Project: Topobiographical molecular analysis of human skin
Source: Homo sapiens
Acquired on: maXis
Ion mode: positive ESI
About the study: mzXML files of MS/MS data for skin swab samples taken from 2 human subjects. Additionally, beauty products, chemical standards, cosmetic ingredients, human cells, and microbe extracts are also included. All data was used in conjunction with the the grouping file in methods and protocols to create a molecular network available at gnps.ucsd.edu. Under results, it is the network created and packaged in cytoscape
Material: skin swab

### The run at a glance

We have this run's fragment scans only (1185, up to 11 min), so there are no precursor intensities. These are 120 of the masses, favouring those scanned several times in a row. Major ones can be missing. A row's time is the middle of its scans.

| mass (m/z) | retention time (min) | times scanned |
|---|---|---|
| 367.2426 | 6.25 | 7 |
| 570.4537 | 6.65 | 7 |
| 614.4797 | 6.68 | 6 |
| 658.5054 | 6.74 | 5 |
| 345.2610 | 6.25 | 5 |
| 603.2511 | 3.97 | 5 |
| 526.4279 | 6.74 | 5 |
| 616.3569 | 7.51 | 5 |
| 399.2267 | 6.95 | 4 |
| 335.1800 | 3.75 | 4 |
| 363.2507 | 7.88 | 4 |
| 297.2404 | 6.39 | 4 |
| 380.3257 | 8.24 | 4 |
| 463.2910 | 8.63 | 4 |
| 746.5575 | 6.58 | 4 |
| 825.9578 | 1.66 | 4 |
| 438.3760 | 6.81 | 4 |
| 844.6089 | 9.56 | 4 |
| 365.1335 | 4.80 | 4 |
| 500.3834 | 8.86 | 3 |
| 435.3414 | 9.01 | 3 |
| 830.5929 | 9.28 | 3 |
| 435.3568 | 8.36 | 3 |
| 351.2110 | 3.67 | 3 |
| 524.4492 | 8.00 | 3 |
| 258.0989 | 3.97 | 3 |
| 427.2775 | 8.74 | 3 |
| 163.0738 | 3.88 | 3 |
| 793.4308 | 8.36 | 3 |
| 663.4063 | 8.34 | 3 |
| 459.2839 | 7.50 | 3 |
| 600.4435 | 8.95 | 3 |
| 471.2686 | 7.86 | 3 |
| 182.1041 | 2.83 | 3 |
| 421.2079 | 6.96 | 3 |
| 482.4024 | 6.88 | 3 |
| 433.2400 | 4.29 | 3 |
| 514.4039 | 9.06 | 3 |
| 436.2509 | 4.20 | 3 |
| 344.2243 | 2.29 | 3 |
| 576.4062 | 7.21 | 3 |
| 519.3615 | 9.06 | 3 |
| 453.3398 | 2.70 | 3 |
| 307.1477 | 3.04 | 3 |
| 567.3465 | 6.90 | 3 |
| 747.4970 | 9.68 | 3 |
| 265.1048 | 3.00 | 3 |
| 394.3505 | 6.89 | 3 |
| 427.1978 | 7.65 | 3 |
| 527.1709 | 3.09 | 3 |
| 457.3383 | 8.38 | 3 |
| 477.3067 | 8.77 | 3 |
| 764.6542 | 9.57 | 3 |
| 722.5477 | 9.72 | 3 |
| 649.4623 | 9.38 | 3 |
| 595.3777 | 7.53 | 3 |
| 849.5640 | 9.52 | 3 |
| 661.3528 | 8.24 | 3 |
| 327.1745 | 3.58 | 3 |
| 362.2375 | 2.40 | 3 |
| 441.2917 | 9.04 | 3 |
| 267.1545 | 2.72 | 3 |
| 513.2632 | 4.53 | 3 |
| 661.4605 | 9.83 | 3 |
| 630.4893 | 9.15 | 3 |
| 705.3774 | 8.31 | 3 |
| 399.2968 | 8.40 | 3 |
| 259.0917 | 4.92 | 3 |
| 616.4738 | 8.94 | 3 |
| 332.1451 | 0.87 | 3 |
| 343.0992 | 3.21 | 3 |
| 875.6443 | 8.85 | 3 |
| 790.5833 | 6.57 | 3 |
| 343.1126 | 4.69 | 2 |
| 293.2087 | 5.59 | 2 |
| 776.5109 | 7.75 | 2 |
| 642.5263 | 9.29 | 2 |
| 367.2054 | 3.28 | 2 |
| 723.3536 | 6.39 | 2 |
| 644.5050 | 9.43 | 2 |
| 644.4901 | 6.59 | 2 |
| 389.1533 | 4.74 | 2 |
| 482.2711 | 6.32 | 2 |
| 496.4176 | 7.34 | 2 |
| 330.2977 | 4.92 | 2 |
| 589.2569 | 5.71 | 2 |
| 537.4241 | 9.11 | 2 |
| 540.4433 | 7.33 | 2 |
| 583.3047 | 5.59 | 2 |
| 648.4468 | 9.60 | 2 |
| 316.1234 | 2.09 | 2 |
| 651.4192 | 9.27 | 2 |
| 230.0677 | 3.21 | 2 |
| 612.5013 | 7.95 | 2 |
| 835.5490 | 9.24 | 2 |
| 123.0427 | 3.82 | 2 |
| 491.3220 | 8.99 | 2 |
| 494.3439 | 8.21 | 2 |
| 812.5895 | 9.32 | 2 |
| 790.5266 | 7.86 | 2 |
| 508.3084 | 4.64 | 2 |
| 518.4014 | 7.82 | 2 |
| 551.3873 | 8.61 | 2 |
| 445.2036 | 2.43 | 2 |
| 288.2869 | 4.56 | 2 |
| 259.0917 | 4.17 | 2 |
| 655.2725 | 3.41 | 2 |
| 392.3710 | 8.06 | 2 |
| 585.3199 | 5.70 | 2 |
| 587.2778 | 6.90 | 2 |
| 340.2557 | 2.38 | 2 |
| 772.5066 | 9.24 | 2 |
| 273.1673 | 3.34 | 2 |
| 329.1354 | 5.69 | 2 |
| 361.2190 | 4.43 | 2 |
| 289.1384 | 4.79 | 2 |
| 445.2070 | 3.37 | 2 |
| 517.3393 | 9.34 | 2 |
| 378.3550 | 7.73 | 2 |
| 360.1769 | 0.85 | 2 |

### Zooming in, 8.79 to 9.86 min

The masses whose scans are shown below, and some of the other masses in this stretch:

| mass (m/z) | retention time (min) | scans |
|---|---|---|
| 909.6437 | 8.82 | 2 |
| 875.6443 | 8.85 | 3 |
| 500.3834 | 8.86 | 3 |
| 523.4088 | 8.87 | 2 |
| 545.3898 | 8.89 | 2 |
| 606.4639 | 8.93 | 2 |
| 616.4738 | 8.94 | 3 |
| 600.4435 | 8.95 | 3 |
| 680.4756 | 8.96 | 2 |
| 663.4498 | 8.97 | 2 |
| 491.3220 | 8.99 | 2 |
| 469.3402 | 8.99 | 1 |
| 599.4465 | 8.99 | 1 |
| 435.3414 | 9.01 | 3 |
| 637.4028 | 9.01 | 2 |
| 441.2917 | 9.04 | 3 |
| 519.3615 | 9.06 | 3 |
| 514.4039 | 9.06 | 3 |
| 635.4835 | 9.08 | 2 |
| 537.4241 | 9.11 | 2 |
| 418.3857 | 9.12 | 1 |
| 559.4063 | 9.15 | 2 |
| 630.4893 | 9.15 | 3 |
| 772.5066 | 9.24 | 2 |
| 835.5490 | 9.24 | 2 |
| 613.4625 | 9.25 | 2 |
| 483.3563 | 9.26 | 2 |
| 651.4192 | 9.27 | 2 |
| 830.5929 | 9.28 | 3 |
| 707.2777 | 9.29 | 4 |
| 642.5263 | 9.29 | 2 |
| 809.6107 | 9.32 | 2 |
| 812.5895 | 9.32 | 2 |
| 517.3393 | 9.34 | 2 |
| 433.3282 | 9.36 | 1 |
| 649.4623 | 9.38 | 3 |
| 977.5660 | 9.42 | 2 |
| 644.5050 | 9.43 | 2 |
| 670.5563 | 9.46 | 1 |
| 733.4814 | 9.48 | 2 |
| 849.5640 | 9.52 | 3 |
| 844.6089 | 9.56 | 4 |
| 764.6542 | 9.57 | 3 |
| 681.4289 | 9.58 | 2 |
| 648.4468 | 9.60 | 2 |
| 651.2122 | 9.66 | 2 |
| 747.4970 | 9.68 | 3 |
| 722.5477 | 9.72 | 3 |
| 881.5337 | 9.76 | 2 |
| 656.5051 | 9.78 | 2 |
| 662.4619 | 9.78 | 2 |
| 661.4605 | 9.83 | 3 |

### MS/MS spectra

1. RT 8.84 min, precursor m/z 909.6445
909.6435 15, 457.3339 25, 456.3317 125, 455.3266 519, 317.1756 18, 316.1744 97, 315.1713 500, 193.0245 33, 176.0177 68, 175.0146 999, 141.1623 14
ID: Tentative composition C52H95O8P2+.
Peak formulas, by exact mass: 175.0146: C6H8O4P+ | 909.6435: C52H95O8P2+ precursor

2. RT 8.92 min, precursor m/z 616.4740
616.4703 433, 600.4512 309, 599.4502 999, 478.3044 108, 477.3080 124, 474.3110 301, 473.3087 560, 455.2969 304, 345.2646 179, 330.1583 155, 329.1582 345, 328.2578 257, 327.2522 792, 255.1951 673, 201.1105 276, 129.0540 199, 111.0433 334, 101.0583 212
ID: Ion C34H66NO8+, likely [M+NH4]+ of C34H62O8; structure open. Class: Fatty Acyls.
Peak formulas, by exact mass: 101.0583: C5H9O2+ | 111.0433: C6H7O2+ | 129.0540: C6H9O3+ | 201.1105: C10H17O4+ | 255.1951: C15H27O3+ | 327.2522: C19H35O4+ | 329.1582: C16H25O7+ | 345.2646: C19H37O5+ | 473.3087: C25H45O8+ (C9H21N lost) | 599.4502: C34H63O8+ (NH3 lost) | 616.4703: C34H66NO8+ precursor

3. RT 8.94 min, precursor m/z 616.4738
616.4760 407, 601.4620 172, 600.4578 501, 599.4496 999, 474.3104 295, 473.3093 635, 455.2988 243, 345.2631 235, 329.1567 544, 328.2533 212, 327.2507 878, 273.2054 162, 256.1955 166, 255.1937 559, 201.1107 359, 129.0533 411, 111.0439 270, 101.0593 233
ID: Ion C34H66NO8+, likely [M+NH4]+ of C34H62O8; structure open. Class: Fatty Acyls.
Peak formulas, by exact mass: 101.0593: C5H9O2+ | 111.0439: C6H7O2+ | 129.0533: C6H9O3+ | 201.1107: C10H17O4+ | 255.1937: C15H27O3+ | 273.2054: C15H29O4+ | 327.2507: C19H35O4+ | 329.1567: C16H25O7+ | 345.2631: C19H37O5+ | 473.3093: C25H45O8+ (C9H21N lost) | 599.4496: C34H63O8+ (NH3 lost) | 616.4760: C34H66NO8+ precursor

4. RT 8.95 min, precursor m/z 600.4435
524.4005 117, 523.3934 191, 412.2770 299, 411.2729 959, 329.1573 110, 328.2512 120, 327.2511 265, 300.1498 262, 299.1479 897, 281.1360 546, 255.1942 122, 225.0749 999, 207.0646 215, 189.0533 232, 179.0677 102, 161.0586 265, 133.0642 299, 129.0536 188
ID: Tentative composition C33H62NO8+.
Peak formulas, by exact mass: 129.0536: C6H9O3+ | 133.0642: C9H9O+ | 161.0586: C10H9O2+ | 179.0677: C10H11O3+ | 189.0533: C11H9O3+ | 207.0646: C11H11O4+ | 225.0749: C11H13O5+ | 255.1942: C15H27O3+ | 281.1360: C15H21O5+ | 299.1479: C15H23O6+ | 327.2511: C19H35O4+ | 329.1573: C16H25O7+ | 411.2729: C23H39O6+ (C10H23NO2 lost) | 523.3934: C31H55O6+ (C2H7NO2 lost)

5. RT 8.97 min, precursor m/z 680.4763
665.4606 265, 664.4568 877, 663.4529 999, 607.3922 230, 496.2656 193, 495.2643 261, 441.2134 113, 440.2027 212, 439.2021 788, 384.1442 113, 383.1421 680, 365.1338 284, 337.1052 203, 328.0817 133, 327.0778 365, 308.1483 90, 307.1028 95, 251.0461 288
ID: Tentatively Tris(2,4-di-tert-butylphenyl)phosphate, CC(C)(C)c1ccc(OP(=O)(Oc2ccc(C(C)(C)C)cc2C(C)(C)C)Oc2ccc(C(C)(C)C)cc2C(C)(C)C)c(C(C)(C)C)c1 (C42H63O4P, [M+NH4]+). A better scan would help confirm this.
Peak formulas, by exact mass: 383.1421: C22H24O4P+ | 439.2021: C26H32O4P+ | 441.2134: C26H34O4P+ | 495.2643: C30H40O4P+ (C12H27N lost) | 607.3922: C38H56O4P+ (C4H11N lost) | 663.4529: C42H64O4P+ (NH3 lost)
Possible structures for C42H63O4P [M+NH4]+ (probability): Tris(2,4-di-tert-butylphenyl)phosphate, CC(C)(C)c1ccc(OP(=O)(Oc2ccc(C(C)(C)C)cc2C(C)(C)C)Oc2ccc(C(C)(C)C)cc2C(C)(C)C)c(C(C)(C)C)c1 (61%) | none of these (39%)

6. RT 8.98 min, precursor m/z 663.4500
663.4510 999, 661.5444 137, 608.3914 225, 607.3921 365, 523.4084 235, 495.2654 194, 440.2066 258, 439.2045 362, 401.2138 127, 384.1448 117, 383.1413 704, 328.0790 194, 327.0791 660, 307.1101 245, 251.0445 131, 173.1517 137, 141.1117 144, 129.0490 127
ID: Appears at about the same time as scan 5, and together they fit one molecule, C42H63O4P, as [M+NH4]+ there and [M+H]+ here. The ion is then C42H64O4P+.

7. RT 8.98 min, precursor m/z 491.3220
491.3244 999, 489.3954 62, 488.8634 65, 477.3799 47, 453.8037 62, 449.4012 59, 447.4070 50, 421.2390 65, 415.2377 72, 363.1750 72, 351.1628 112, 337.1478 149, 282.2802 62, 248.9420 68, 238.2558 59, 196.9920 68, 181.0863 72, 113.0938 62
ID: Tentative composition C27H49NaO4P+. This ion alone may not settle the call.

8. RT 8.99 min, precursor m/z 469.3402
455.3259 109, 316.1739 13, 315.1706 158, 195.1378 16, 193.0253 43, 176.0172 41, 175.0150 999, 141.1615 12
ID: Ion C27H50O4P+, likely [M+H]+ of C27H49O4P; structure open.
Peak formulas, by exact mass: 315.1706: C16H28O4P+ (C11H22 lost) | 455.3259: C26H48O4P+ (CH2 lost)
Possible structures for C27H49O4P [M+H]+ (probability): CC(C)CCCCCCCCOP(=O)(OCCCCCCCC(C)C)Oc1ccccc1 (in silico) (13%) | CCCCCCCCCCCOP(=O)(OCCCCCCCCCC)Oc1ccccc1 (in silico) (6%) | none of these (81%)

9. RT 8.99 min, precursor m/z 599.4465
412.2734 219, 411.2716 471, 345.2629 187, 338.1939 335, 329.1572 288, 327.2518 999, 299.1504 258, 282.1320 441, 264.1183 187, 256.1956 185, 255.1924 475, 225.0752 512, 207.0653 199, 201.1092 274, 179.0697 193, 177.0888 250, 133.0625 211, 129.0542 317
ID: Appears at about the same time as scan 2, and the two masses fit one molecule, C34H62O8, as [M+NH4]+ there and [M+H]+ here. That would make the ion C34H63O8+.
Peak formulas, by exact mass: 129.0542: C6H9O3+ | 133.0625: C9H9O+ | 177.0888: C11H13O2+ | 179.0697: C10H11O3+ | 201.1092: C10H17O4+ | 207.0653: C11H11O4+ | 225.0752: C11H13O5+ | 255.1924: C15H27O3+ | 299.1504: C15H23O6+ | 327.2518: C19H35O4+ | 329.1572: C16H25O7+ | 345.2629: C19H37O5+ | 411.2716: C23H39O6+ (C11H24O2 lost)

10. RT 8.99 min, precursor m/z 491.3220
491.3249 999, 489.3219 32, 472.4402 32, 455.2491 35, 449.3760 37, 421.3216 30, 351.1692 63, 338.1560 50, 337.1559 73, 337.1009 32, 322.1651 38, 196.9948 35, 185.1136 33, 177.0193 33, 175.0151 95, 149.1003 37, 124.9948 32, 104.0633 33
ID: Comes out with scan 8, and the two masses fit one molecule, C27H49O4P, as [M+H]+ there and [M+Na]+ here. That would make the ion C27H49NaO4P+.
Peak formulas, by exact mass: 196.9948: C6H7NaO4P+ | 337.1559: C16H27NaO4P+ (C11H22 lost) | 351.1692: C17H29NaO4P+ (C10H20 lost)

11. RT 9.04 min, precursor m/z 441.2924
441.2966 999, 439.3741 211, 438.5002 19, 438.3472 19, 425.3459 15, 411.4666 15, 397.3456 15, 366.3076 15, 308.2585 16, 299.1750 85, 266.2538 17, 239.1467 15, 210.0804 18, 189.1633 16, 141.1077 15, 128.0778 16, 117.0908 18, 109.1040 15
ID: Tentative composition C26H42NaO4+. This ion alone may not settle the call.

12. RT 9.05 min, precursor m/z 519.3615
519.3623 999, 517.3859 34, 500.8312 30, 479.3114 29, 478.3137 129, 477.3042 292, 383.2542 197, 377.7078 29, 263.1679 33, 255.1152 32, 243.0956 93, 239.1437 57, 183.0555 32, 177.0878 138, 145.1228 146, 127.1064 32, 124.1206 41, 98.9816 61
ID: Tentative composition C29H52NaO6+. This ion alone may not settle the call.

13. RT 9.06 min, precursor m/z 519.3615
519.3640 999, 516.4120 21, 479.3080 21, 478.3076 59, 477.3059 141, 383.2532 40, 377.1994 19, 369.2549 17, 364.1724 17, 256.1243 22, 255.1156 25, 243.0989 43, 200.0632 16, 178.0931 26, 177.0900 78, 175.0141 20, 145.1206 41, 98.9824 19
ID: Tentative composition C29H52NaO6+. This ion alone may not settle the call.

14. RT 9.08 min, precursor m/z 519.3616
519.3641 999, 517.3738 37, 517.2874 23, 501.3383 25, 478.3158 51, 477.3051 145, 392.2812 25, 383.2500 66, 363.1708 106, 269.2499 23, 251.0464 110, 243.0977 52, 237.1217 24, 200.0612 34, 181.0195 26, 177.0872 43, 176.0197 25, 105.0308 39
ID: Tentative composition C29H52NaO6+. This ion alone may not settle the call.

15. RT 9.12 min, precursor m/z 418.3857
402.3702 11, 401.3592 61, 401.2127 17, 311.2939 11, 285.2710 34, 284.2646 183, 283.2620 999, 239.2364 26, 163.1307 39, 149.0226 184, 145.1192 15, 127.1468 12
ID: Ion formula C24H52NO4+; adduct and structure open. Much of the strong signal is not assigned to this ion.

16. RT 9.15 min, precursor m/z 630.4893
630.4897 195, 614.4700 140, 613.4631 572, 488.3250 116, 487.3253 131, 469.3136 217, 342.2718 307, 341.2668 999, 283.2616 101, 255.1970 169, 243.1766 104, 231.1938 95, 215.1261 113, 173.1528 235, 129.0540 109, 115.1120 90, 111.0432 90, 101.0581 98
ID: Ion C35H68NO8+, likely [M+NH4]+ of C35H64O8; structure open.
Peak formulas, by exact mass: 101.0581: C5H9O2+ | 111.0432: C6H7O2+ | 115.1120: C7H15O+ | 129.0540: C6H9O3+ | 173.1528: C10H21O2+ | 215.1261: C11H19O4+ | 231.1938: C13H27O3+ | 283.2616: C18H35O2+ | 341.2668: C20H37O4+ | 487.3253: C26H47O8+ (C9H21N lost) | 613.4631: C35H65O8+ (NH3 lost) | 630.4897: C35H68NO8+ precursor

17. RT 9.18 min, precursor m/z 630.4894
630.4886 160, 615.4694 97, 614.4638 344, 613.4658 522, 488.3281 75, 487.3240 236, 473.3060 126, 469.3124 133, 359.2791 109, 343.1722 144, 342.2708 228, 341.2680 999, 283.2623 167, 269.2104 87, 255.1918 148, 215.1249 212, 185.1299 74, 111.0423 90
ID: Ion formula C35H68NO8+; adduct and structure open.
Peak formulas, by exact mass: 111.0423: C6H7O2+ | 185.1299: C14H17+ | 215.1249: C11H19O4+ | 255.1918: C15H27O3+ | 269.2104: C16H29O3+ | 283.2623: C18H35O2+ | 341.2680: C20H37O4+ | 343.1722: C17H27O7+ | 359.2791: C20H39O5+ | 473.3060: C25H45O8+ (C10H23N lost) | 487.3240: C26H47O8+ (C9H21N lost) | 613.4658: C35H65O8+ (NH3 lost) | 614.4638: C34H64NO8+ (CH4 lost) | 630.4886: C35H68NO8+ precursor

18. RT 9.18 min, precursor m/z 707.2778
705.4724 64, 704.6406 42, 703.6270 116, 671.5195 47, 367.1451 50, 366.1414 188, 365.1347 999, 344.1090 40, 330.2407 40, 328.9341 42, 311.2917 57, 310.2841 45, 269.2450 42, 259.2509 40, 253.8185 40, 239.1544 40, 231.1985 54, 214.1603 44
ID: Tentatively Di(propylene glycol) dibenzoate, CC(COCC(C)OC(=O)c1ccccc1)OC(=O)c1ccccc1 (C20H22O5, [2M+Na]+). Class: Benzene and substituted derivatives. This ion alone may not settle the call.
Peak formulas, by exact mass: 269.2450: C17H33O2+

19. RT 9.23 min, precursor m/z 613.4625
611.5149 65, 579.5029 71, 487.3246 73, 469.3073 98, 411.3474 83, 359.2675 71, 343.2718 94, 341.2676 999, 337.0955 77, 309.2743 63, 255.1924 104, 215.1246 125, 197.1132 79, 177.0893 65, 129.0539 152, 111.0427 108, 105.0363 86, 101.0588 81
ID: Tentative composition C35H65O8+. This ion alone may not settle the call.
Peak formulas, by exact mass: 101.0588: C5H9O2+ | 111.0427: C6H7O2+ | 129.0539: C6H9O3+ | 177.0893: C11H13O2+ | 215.1246: C11H19O4+ | 255.1924: C15H27O3+ | 309.2743: C20H37O2+ | 341.2676: C20H37O4+ | 411.3474: C25H47O4+ | 487.3246: C26H47O8+ (C9H18 lost)

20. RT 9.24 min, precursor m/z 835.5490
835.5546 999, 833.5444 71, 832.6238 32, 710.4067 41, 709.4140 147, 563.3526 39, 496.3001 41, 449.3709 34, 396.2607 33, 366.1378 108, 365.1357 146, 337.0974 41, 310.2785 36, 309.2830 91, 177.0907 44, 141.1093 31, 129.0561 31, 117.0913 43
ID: Tentative composition C45H80NaO12+. This ion alone may not settle the call.
Peak formulas, by exact mass: 117.0913: C6H13O2+ | 177.0907: C11H13O2+ | 709.4140: C36H62NaO12+ (C9H18 lost) | 835.5546: C45H80NaO12+ precursor

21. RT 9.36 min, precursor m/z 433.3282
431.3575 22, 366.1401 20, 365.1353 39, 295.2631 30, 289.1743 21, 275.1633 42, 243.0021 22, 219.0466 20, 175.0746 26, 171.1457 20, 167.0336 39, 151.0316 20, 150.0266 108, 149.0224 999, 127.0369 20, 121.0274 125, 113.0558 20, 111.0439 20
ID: Tentative composition C27H45O4+.
Peak formulas, by exact mass: 121.0274: C7H5O2+ | 149.0224: C8H5O3+ | 275.1633: C17H23O3+ (C10H22O lost)

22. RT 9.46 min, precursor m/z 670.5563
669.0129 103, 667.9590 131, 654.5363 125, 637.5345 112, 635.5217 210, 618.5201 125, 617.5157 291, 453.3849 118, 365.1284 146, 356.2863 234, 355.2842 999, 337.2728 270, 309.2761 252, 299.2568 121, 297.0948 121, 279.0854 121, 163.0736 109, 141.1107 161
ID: Tentative composition C39H76NO7+.
Peak formulas, by exact mass: 163.0736: C10H11O2+ | 299.2568: C18H35O3+ | 309.2761: C20H37O2+ | 337.2728: C21H37O3+ | 355.2842: C21H39O4+ | 617.5157: C39H69O5+ (2 H2O + NH3 lost) | 635.5217: C39H71O6+ (H2O + NH3 lost)

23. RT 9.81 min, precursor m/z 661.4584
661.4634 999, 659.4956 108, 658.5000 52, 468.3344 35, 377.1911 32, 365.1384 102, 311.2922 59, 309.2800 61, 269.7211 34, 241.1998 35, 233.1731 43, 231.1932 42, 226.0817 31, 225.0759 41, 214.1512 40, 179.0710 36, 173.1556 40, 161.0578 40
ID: Tentative composition C37H66NaO8+. This ion alone may not settle the call.

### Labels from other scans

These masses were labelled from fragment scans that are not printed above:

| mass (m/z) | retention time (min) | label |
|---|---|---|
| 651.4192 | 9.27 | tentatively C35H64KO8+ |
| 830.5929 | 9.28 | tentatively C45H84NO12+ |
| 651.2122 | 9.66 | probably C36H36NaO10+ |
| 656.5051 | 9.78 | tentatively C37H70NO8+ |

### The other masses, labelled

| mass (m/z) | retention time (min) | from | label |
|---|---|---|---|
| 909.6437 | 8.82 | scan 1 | tentatively C52H95O8P2+ |
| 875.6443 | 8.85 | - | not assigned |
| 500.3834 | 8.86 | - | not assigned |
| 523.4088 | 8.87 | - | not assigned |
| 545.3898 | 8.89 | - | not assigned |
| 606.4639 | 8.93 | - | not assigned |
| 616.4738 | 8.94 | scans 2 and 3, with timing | probably [M+NH4]+ of the molecule that gives 599.4465 (C34H62O8) |
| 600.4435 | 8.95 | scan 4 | tentatively C33H62NO8+ |
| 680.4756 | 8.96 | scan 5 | tentatively Tris(2,4-di-tert-butylphenyl)phosphate, C42H63O4P [M+NH4]+, usually a lab contaminant |
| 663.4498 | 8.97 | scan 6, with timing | probably [M+H]+ of the molecule that gives 680.4756 (tentatively Tris(2,4-di-tert-butylphenyl)phosphate), usually a lab contaminant |
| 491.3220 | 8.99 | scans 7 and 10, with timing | probably [M+Na]+ of the molecule that gives 469.3402 (C27H49O4P) |
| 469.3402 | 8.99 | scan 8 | probably C27H49O4P [M+H]+ |
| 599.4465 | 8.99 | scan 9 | probably C34H62O8 [M+H]+ |
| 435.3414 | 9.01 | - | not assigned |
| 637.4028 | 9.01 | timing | probably [M+K]+ of the molecule that gives 599.4465 (C34H62O8) |
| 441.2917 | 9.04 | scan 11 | tentatively C26H42NaO4+ |
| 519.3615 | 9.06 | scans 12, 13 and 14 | tentatively C29H52NaO6+ |
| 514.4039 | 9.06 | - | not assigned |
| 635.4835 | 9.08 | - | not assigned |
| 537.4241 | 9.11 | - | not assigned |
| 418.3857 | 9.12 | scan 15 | probably C24H52NO4+ (the spectrum may be mixed) |
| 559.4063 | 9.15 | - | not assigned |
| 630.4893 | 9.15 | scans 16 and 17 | probably C35H64O8 [M+NH4]+ |
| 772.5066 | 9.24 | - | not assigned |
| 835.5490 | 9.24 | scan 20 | tentatively C45H80NaO12+ |
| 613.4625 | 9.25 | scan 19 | tentatively C35H65O8+ |
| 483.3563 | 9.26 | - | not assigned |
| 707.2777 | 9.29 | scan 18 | tentatively Di(propylene glycol) dibenzoate, C20H22O5 [2M+Na]+, usually a lab contaminant |
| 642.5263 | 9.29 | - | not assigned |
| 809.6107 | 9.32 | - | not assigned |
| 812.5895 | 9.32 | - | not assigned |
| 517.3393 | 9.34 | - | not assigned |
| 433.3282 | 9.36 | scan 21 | tentatively C27H45O4+ |
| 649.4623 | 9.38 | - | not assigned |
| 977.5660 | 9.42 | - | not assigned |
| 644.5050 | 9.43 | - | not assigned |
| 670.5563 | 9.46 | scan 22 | tentatively C39H76NO7+ |
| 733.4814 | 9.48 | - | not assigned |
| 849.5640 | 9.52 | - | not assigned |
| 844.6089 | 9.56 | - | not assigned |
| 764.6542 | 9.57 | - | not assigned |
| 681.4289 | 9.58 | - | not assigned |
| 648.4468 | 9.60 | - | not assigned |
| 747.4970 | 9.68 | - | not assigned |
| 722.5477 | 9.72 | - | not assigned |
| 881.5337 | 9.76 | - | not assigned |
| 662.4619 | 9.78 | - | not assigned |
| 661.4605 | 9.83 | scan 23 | tentatively C37H66NaO8+ |

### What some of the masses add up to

- At 8.96 min, 2 masses probably come from one molecule, tentatively Tris(2,4-di-tert-butylphenyl)phosphate (C42H63O4P), usually a lab contaminant: 680.4756 [M+NH4]+ and 663.4498 [M+H]+.
- At 8.99 min, 2 masses probably come from one molecule, C27H49O4P: 469.3402 [M+H]+ and 491.3220 [M+Na]+.
- At 8.99 min, 3 masses probably come from one molecule, C34H62O8: 599.4465 [M+H]+, 616.4738 [M+NH4]+ and 637.4028 [M+K]+.